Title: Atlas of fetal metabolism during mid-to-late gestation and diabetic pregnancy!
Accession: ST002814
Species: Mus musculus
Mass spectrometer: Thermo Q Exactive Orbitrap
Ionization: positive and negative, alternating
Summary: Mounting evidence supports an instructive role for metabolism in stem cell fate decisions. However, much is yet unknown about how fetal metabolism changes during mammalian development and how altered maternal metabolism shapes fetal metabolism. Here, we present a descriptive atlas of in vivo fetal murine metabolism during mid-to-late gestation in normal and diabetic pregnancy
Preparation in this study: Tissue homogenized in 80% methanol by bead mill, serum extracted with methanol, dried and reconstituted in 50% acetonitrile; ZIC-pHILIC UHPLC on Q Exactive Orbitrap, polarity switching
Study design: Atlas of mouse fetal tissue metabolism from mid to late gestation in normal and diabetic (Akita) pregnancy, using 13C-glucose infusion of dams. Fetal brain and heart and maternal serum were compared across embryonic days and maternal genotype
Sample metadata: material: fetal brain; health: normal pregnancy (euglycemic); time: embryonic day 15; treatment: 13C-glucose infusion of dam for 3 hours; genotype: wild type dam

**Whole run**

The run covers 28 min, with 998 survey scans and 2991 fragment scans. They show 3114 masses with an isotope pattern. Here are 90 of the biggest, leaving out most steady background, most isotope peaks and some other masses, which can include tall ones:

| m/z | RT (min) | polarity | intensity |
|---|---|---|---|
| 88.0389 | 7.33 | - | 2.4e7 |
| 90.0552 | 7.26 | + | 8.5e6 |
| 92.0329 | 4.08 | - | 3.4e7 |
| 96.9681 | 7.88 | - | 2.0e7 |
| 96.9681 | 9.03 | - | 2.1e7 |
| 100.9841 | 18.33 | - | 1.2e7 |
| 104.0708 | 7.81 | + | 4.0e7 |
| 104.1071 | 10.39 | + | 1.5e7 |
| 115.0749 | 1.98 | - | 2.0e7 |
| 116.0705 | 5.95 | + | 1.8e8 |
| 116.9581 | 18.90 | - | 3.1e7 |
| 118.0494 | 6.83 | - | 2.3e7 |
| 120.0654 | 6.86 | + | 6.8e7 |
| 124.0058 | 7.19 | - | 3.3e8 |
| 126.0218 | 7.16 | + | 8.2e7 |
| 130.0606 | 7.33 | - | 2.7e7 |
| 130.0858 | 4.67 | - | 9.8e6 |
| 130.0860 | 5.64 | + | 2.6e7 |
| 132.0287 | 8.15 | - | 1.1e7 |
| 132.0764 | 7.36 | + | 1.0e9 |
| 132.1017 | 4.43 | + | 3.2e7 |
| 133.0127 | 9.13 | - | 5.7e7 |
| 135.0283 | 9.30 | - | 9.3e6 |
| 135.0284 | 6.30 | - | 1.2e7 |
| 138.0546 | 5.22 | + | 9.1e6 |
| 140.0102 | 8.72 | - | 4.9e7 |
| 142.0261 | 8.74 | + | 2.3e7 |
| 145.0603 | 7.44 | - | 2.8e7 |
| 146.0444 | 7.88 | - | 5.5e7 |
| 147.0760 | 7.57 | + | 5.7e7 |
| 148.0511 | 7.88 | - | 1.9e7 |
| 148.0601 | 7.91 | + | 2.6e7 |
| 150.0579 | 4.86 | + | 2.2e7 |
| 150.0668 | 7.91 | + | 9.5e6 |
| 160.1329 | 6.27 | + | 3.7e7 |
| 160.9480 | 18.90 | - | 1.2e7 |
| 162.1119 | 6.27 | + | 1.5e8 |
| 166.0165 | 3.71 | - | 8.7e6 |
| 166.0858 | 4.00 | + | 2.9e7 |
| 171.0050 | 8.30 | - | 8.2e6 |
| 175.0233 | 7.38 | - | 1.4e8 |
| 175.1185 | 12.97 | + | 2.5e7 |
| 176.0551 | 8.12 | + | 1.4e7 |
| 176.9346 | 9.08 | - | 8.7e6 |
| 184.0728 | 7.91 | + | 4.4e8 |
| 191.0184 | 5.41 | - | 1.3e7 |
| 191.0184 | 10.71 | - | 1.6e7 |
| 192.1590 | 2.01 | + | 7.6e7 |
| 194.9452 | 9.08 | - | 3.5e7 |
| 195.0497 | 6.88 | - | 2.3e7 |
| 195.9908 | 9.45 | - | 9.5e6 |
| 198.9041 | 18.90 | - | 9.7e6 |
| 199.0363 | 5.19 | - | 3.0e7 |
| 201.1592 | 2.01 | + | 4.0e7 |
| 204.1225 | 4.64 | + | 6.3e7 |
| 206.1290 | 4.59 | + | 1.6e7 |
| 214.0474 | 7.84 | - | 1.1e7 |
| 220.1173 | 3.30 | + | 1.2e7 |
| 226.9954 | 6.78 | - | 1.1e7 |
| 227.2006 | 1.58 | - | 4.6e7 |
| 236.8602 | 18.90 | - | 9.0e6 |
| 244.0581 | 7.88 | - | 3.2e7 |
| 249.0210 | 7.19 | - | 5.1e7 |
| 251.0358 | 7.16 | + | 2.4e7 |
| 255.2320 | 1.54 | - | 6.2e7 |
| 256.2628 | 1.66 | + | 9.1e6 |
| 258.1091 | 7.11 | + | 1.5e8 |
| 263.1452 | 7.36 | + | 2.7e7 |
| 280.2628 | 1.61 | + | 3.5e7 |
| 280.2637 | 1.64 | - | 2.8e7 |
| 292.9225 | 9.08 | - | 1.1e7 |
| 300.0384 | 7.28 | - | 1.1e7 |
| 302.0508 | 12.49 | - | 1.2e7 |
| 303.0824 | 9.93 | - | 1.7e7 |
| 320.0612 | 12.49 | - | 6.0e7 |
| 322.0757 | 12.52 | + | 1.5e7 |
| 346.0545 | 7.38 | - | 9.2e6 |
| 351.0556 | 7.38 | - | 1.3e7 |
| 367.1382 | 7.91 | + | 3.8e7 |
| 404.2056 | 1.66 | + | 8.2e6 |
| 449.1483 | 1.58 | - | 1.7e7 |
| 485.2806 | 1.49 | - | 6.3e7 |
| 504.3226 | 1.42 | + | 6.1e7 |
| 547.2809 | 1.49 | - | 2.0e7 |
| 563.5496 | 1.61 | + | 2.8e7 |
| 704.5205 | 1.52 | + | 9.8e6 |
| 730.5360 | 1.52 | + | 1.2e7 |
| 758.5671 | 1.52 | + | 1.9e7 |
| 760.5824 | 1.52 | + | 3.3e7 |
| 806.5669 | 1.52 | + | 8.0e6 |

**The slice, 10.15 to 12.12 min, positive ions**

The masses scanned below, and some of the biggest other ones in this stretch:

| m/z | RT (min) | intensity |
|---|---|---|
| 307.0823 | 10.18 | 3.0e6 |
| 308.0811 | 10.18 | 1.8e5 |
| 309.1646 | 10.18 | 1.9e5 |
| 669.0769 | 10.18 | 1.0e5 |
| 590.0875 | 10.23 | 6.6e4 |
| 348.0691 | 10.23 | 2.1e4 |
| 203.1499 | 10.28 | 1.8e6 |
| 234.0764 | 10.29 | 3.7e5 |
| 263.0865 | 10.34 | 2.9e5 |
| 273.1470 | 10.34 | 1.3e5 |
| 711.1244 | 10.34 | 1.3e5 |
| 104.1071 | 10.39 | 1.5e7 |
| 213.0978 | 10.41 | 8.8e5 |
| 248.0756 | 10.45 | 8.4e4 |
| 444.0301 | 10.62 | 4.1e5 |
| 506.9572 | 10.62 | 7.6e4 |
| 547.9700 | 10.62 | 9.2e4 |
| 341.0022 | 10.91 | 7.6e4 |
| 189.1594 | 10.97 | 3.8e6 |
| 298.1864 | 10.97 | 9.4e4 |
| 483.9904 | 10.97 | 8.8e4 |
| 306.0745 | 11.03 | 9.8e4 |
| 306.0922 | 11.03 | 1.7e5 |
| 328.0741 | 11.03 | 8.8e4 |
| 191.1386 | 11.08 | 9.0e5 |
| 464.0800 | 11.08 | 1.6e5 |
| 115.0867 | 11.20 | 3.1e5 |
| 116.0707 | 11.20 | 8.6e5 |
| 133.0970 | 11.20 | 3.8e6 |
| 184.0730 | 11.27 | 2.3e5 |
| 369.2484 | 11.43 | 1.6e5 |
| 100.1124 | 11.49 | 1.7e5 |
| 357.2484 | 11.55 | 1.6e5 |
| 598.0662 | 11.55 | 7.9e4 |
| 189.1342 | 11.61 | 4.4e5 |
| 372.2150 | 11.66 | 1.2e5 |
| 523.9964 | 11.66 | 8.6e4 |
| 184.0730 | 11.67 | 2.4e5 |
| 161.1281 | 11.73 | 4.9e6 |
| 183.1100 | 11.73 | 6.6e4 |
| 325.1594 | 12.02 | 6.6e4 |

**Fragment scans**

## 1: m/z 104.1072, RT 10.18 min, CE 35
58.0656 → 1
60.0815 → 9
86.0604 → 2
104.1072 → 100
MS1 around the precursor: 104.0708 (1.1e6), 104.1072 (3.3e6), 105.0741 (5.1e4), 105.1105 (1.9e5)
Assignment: [M]+ of C5H14NO, probably Choline, C[N+](C)(C)CCO. Estimated probability 0.89. Class: Organonitrogen compounds.
Assigned peaks:
  58.0656 C3H8N+ dimethyliminium
  60.0815 C3H10N+ protonated trimethylamine
  104.1072 C5H14NO+ precursor
Structure candidates for C5H14NO [M]+, most likely first:
  Choline, C[N+](C)(C)CCO, p=0.89
  not listed, p=0.11

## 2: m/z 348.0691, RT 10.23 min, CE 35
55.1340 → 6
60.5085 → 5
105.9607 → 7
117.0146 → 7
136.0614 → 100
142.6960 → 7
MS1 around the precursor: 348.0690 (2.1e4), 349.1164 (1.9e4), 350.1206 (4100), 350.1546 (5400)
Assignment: Ion C10H15N5O7P+, likely [M+H]+ of C10H14N5O7P; structure open. Estimated probability 0.76.
Assigned peaks:
  136.0614 C5H6N5+

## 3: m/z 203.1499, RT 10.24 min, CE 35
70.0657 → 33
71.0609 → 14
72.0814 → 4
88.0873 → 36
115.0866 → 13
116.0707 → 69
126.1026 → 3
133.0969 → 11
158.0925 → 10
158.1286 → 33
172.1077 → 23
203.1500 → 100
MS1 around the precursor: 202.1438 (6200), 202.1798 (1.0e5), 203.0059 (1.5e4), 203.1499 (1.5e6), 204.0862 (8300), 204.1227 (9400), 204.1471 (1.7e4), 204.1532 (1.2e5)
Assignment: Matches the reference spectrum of Symmetric dimethylarginine. Formula C8H18N4O2, ion [M+H]+, structure CN=C(NC)NCCCC(N)C(=O)O. Ambiguous: N,N-dimethylarginine (CN(C)C(N)=NCCCC(N)C(=O)O) fits too. (Organic acids and derivatives > Carboxylic acids and derivatives).
Assigned peaks:
  70.0657 C4H8N+ (C4H11N3O2 lost)
  71.0609 C3H7N2+ (C5H12N2O2 lost)
  72.0814 C4H10N+ (C4H9N3O2 lost)
  88.0873 C3H10N3+ (C5H9NO2 lost)
  115.0866 C5H11N2O+ (C3H8N2O lost)
  116.0707 C5H10NO2+ (C3H9N3 lost)
  126.1026 C6H12N3+ (C2H7NO2 lost)
  133.0969 C5H13N2O2+ (C3H6N2 lost)
  158.1286 C7H16N3O+ (CH3NO lost)
  172.1077 C7H14N3O2+ (CH5N lost)
  203.1500 C8H19N4O2+ precursor

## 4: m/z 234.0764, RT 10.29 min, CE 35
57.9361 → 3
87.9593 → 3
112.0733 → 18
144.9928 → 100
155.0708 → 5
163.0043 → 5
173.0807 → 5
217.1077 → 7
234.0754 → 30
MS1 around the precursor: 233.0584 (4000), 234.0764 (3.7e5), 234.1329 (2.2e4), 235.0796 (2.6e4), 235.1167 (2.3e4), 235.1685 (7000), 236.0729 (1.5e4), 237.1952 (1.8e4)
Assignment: [M+Na]+ of C7H17NO4S; best candidate, uncertain: C[N+](C)(CCO)CCCS(=O)(=O)[O-]. Estimated probability 0.59.
Assigned peaks:
  112.0733 C4H11NNaO+ (C3H6O3S lost)
  144.9928 C3H6NaO3S+ (C4H11NO lost)
  163.0043 C3H8NaO4S+ (C4H9N lost)
  234.0754 C7H17NNaO4S+ precursor
Structure candidates for C7H17NO4S [M+Na]+, most likely first:
  C[N+](C)(CCO)CCCS(=O)(=O)[O-], p=0.59
  not listed, p=0.41

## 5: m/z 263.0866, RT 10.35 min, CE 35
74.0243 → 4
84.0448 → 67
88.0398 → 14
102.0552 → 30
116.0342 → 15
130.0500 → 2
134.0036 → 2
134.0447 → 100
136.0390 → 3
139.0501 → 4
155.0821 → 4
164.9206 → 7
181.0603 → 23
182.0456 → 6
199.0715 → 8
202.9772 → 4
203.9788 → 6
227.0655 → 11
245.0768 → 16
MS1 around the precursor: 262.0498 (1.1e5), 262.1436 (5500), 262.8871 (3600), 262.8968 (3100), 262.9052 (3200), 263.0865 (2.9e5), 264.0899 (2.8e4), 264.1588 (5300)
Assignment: Likely NC(CCC(=O)O)C(=O)NC(CC(=O)O)C(=O)O or a close isomer (C9H14N2O7, [M+H]+). Estimated probability 0.70. Class: Carboxylic acids and derivatives.
Assigned peaks:
  84.0448 C4H6NO+ (C5H9NO6 lost)
  88.0398 C3H6NO2+ (C6H9NO5 lost)
  102.0552 C4H8NO2+ (C5H7NO5 lost)
  116.0342 C4H6NO3+ (C5H9NO4 lost)
  134.0447 C4H8NO4+ (C5H7NO3 lost)
  139.0501 C6H7N2O2+ (C3H8O5 lost)
  155.0821 C7H11N2O2+ (C2H4O5 lost)
  181.0603 C8H9N2O3+
  182.0456 C8H8NO4+
  199.0715 C8H11N2O4+ (CH2O2 + H2O lost)
  227.0655 C9H11N2O5+ (2 H2O lost)
  245.0768 C9H13N2O6+ (H2O lost)

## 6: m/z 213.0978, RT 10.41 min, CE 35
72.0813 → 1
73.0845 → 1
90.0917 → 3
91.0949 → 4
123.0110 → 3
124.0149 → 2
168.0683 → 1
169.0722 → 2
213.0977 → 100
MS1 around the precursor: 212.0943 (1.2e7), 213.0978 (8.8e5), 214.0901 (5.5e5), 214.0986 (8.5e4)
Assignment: Composition C7H18NO4S+; not identified further. The selected precursor is its M+1 isotope peak.

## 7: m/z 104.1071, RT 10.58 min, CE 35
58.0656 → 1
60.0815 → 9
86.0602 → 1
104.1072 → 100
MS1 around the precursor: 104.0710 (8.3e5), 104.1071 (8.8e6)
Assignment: C5H14NO, seen as [M]+; assigned to Choline, C[N+](C)(C)CCO. Estimated probability 0.93. Class: Organonitrogen compounds.
Assigned peaks:
  58.0656 C3H8N+ dimethyliminium
  60.0815 C3H10N+ protonated trimethylamine
  104.1072 C5H14NO+ precursor
Structure candidates for C5H14NO [M]+, most likely first:
  Choline, C[N+](C)(C)CCO, p=0.93
  not listed, p=0.07

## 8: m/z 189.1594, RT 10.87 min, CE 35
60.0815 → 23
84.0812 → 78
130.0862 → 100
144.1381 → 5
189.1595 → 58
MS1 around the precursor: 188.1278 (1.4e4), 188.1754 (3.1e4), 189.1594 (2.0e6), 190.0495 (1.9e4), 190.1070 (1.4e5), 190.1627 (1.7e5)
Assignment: Composition C9H21N2O2+; not identified further. Estimated probability 1.00. Class: Carboxylic acids and derivatives.
Assigned peaks:
  60.0815 C3H10N+ (C6H11NO2 lost)
  84.0812 C5H10N+ (C4H11NO2 lost)
  130.0862 C6H12NO2+ (C3H9N lost)
  144.1381 C8H18NO+ (CH3NO lost)
  189.1595 C9H21N2O2+ precursor

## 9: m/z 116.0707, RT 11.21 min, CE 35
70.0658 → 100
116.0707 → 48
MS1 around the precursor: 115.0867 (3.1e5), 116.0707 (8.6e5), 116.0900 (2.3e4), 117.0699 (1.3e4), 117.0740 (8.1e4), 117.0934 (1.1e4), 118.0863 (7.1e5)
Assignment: C5H9NO2, seen as [M+H]+; assigned to Proline, O=C(O)C1CCCN1. Estimated probability 0.92. Class: Carboxylic acids and derivatives.
Assigned peaks:
  70.0658 C4H8N+ pyrrolinium (proline/pyrrolidine immonium)
  116.0707 C5H10NO2+ precursor
Structure candidates for C5H9NO2 [M+H]+, most likely first:
  Proline, O=C(O)C1CCCN1, p=0.92
  not listed, p=0.08

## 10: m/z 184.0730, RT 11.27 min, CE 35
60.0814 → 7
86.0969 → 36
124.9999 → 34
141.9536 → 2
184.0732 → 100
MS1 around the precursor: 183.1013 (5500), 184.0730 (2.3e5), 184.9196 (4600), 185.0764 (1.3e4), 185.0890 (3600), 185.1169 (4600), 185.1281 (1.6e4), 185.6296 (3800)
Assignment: C5H15NO4P, seen as [M]+; assigned to Phosphocholine, C[N+](C)(C)CCOP(=O)([O-])O. Estimated probability 0.96.
Assigned peaks:
  60.0814 C3H10N+ protonated trimethylamine
  86.0969 C5H12N+ (H3PO4 lost)
  124.9999 C2H6O4P+ (C3H9N lost)
  184.0732 C5H15NO4P+ precursor
Structure candidates for C5H14NO4P [M]+, most likely first:
  Phosphocholine, C[N+](C)(C)CCOP(=O)([O-])O, p=0.96
  not listed, p=0.04

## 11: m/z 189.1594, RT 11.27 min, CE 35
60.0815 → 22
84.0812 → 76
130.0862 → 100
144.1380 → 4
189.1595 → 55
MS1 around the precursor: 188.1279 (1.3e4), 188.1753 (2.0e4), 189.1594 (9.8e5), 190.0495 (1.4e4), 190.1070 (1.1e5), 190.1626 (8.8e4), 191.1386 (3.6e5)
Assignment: Composition C9H21N2O2+; not identified further. Estimated probability 1.00. Class: Carboxylic acids and derivatives.
Assigned peaks:
  60.0815 C3H10N+ (C6H11NO2 lost)
  84.0812 C5H10N+ (C4H11NO2 lost)
  130.0862 C6H12NO2+ (C3H9N lost)
  144.1380 C8H18NO+ (CH3NO lost)
  189.1595 C9H21N2O2+ precursor

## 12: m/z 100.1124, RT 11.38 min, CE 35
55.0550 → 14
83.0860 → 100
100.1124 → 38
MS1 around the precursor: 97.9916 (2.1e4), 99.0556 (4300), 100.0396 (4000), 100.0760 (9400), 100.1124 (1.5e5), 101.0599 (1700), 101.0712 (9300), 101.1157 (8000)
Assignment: Composition C6H14N+; not identified further. Estimated probability 1.00. Class: Organonitrogen compounds.
Assigned peaks:
  55.0550 C4H7+ (C2H7N lost)
  83.0860 C6H11+ (NH3 lost)
  100.1124 C6H14N+ precursor

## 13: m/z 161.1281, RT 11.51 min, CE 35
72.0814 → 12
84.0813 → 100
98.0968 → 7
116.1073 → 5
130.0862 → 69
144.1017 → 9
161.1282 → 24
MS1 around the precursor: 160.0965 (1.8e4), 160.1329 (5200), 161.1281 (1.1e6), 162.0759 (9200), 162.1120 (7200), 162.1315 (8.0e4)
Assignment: Neutral formula C7H16N2O2 ([M+H]+); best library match N-Methyllysine, SMILES CNCCCCC(N)C(=O)O. Class: Organic acids and derivatives / Carboxylic acids and derivatives.
Assigned peaks:
  84.0813 C5H10N+ (C2H7NO2 lost)
  98.0968 C6H12N+ (CH5NO2 lost)
  116.1073 C6H14NO+ (CH3NO lost)
  130.0862 C6H12NO2+ (CH5N lost)
  144.1017 C7H14NO2+ (NH3 lost)
  161.1282 C7H17N2O2+ precursor

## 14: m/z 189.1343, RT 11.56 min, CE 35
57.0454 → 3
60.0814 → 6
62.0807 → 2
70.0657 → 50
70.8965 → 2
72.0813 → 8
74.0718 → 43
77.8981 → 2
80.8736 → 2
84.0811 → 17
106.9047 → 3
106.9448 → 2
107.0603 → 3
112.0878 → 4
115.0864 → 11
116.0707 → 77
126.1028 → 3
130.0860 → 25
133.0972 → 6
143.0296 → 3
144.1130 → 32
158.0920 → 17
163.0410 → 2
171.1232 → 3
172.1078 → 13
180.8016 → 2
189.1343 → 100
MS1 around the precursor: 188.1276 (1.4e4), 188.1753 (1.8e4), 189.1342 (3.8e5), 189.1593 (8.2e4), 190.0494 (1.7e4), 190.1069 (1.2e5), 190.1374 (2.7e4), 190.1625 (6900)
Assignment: C7H16N4O2, seen as [M+H]+. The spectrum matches Targinine, CNC(=N)NCCCC(N)C(=O)O (MSI level 2). Class: Carboxylic acids and derivatives.
Assigned peaks:
  57.0454 C2H5N2+ (C5H12N2O2 lost)
  70.0657 C4H8N+ (C3H9N3O2 lost)
  72.0813 C4H10N+ (C3H7N3O2 lost)
  112.0878 C5H10N3+ (C2H7NO2 lost)
  115.0864 C5H11N2O+ (C2H6N2O lost)
  116.0707 C5H10NO2+ (*CCCC(N)C(=O)O)
  126.1028 C6H12N3+ (CH5NO2 lost)
  133.0972 C5H13N2O2+ (*NCCCC(N)C(=O)O)
  144.1130 C6H14N3O+ (CH3NO lost)
  158.0920 C6H12N3O2+ (CH5N lost)
  171.1232 C7H15N4O+ (H2O lost)
  172.1078 C7H14N3O2+ (NH3 lost)
  189.1343 C7H17N4O2+ precursor

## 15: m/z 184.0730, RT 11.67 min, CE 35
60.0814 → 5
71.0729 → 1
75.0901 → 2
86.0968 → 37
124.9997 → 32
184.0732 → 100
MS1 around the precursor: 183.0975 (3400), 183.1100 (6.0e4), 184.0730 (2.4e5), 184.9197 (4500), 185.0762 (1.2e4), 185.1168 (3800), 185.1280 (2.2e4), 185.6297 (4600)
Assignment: C5H15NO4P, seen as [M]+; assigned to Phosphocholine, C[N+](C)(C)CCOP(=O)([O-])O. Estimated probability 0.96.
Assigned peaks:
  60.0814 C3H10N+ protonated trimethylamine
  86.0968 C5H12N+ (H3PO4 lost)
  124.9997 C2H6O4P+ (C3H9N lost)
  184.0732 C5H15NO4P+ precursor
Structure candidates for C5H14NO4P [M]+, most likely first:
  Phosphocholine, C[N+](C)(C)CCOP(=O)([O-])O, p=0.96
  not listed, p=0.04

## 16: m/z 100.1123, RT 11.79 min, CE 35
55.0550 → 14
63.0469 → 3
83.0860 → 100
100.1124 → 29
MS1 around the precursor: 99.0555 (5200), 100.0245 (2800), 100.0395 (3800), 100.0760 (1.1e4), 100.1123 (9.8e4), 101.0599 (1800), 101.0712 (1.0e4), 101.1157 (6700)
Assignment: Composition C6H14N+; not identified further. Estimated probability 1.00.
Assigned peaks:
  55.0550 C4H7+ (C2H7N lost)
  83.0860 C6H11+ (NH3 lost)
  100.1124 C6H14N+ precursor

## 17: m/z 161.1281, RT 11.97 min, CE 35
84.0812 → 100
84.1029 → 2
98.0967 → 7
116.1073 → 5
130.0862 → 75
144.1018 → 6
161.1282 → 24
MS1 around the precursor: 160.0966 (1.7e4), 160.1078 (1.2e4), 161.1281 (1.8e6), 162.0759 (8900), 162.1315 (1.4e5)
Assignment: [M+H]+, C7H16N2O2, CNCCCCC(N)C(=O)O, N-Methyllysine [level 2]. Class: Organic acids and derivatives / Carboxylic acids and derivatives.
Assigned peaks:
  84.0812 C5H10N+ (C2H7NO2 lost)
  98.0967 C6H12N+ (CH5NO2 lost)
  116.1073 C6H14NO+ (CH3NO lost)
  130.0862 C6H12NO2+ (CH5N lost)
  144.1018 C7H14NO2+ (NH3 lost)
  161.1282 C7H17N2O2+ precursor

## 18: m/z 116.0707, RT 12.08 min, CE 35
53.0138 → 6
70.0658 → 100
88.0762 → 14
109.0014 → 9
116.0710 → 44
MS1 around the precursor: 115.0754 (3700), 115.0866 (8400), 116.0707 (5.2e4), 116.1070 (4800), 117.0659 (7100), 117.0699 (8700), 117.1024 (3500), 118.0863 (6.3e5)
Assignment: Composition C5H10NO2+; not identified further. Estimated probability 1.00. Class: Carboxylic acids and derivatives.
Assigned peaks:
  70.0658 C4H8N+ (CH2O2 lost)
  88.0762 C4H10NO+ (CO lost)
  116.0710 C5H10NO2+ precursor
Structure candidates for C5H9NO2 [M+H]+, most likely first:
  Proline, O=C(O)C1CCCN1, p=0.21
  not listed, p=0.79

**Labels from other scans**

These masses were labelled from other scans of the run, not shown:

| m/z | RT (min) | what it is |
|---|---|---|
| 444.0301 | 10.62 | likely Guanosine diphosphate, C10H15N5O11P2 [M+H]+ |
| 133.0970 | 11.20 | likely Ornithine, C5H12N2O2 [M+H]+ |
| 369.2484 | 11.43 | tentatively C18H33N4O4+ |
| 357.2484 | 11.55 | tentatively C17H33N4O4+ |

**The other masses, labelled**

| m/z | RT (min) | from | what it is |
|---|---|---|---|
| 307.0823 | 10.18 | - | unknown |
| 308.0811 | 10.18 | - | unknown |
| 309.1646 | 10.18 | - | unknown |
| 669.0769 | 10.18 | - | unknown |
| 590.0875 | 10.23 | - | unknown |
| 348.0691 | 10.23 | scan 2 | probably C10H14N5O7P [M+H]+ |
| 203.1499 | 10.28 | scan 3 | putatively Symmetric dimethylarginine or an isomer, C8H18N4O2 [M+H]+ |
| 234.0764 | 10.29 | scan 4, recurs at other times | tentatively C[N+](C)(CCO)CCCS(=O)(=O)[O-], C7H17NO4S [M+Na]+, usually a lab contaminant (perhaps background, or a peak's tail) |
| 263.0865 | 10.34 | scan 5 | likely NC(CCC(=O)O)C(=O)NC(CC(=O)O)C(=O)O or an isomer, C9H14N2O7 [M+H]+ |
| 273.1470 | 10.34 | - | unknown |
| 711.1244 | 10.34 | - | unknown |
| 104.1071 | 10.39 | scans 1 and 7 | likely Choline, C5H14NO [M]+ |
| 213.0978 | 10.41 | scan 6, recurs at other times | perhaps an isotope peak of C7H18NO4S+ (perhaps background, or a peak's tail) |
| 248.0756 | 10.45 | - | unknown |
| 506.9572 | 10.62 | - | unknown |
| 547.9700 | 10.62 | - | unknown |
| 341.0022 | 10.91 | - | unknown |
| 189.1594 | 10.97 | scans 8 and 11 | C9H21N2O2+ |
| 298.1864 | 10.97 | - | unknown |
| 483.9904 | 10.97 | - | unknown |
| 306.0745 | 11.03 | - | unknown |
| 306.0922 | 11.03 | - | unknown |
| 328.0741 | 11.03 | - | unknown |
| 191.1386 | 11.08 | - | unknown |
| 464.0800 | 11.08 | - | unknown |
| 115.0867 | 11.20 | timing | probably [M+H-H2O]+ of the molecule that gives 133.0970 (likely Ornithine) |
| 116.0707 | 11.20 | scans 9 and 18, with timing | Proline, C5H9NO2 [M+H]+, though it may just be [M+H-NH3]+ of the molecule that gives 133.0970 (likely Ornithine) |
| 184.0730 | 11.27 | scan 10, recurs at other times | Phosphocholine, C5H15NO4P [M]+ (perhaps background, or a peak's tail) |
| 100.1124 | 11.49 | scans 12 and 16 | C6H14N+ |
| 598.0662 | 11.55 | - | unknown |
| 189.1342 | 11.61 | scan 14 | putatively Targinine, C7H16N4O2 [M+H]+ |
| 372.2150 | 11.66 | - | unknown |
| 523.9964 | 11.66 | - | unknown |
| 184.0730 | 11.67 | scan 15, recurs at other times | Phosphocholine, C5H15NO4P [M]+ (perhaps background, or a peak's tail) |
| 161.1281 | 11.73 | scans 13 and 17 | putatively N-Methyllysine, C7H16N2O2 [M+H]+ |
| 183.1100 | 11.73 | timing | probably [M+Na]+ of the molecule that gives 161.1281 (putatively N-Methyllysine) |
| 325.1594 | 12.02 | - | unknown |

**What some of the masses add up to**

- At 11.20 min, 2 masses probably come from one molecule, likely Ornithine (C5H12N2O2): 133.0970 [M+H]+ and 115.0867 [M+H-H2O]+.
- At 11.73 min, 2 masses probably come from one molecule, putatively N-Methyllysine (C7H16N2O2): 161.1281 [M+H]+ and 183.1100 [M+Na]+.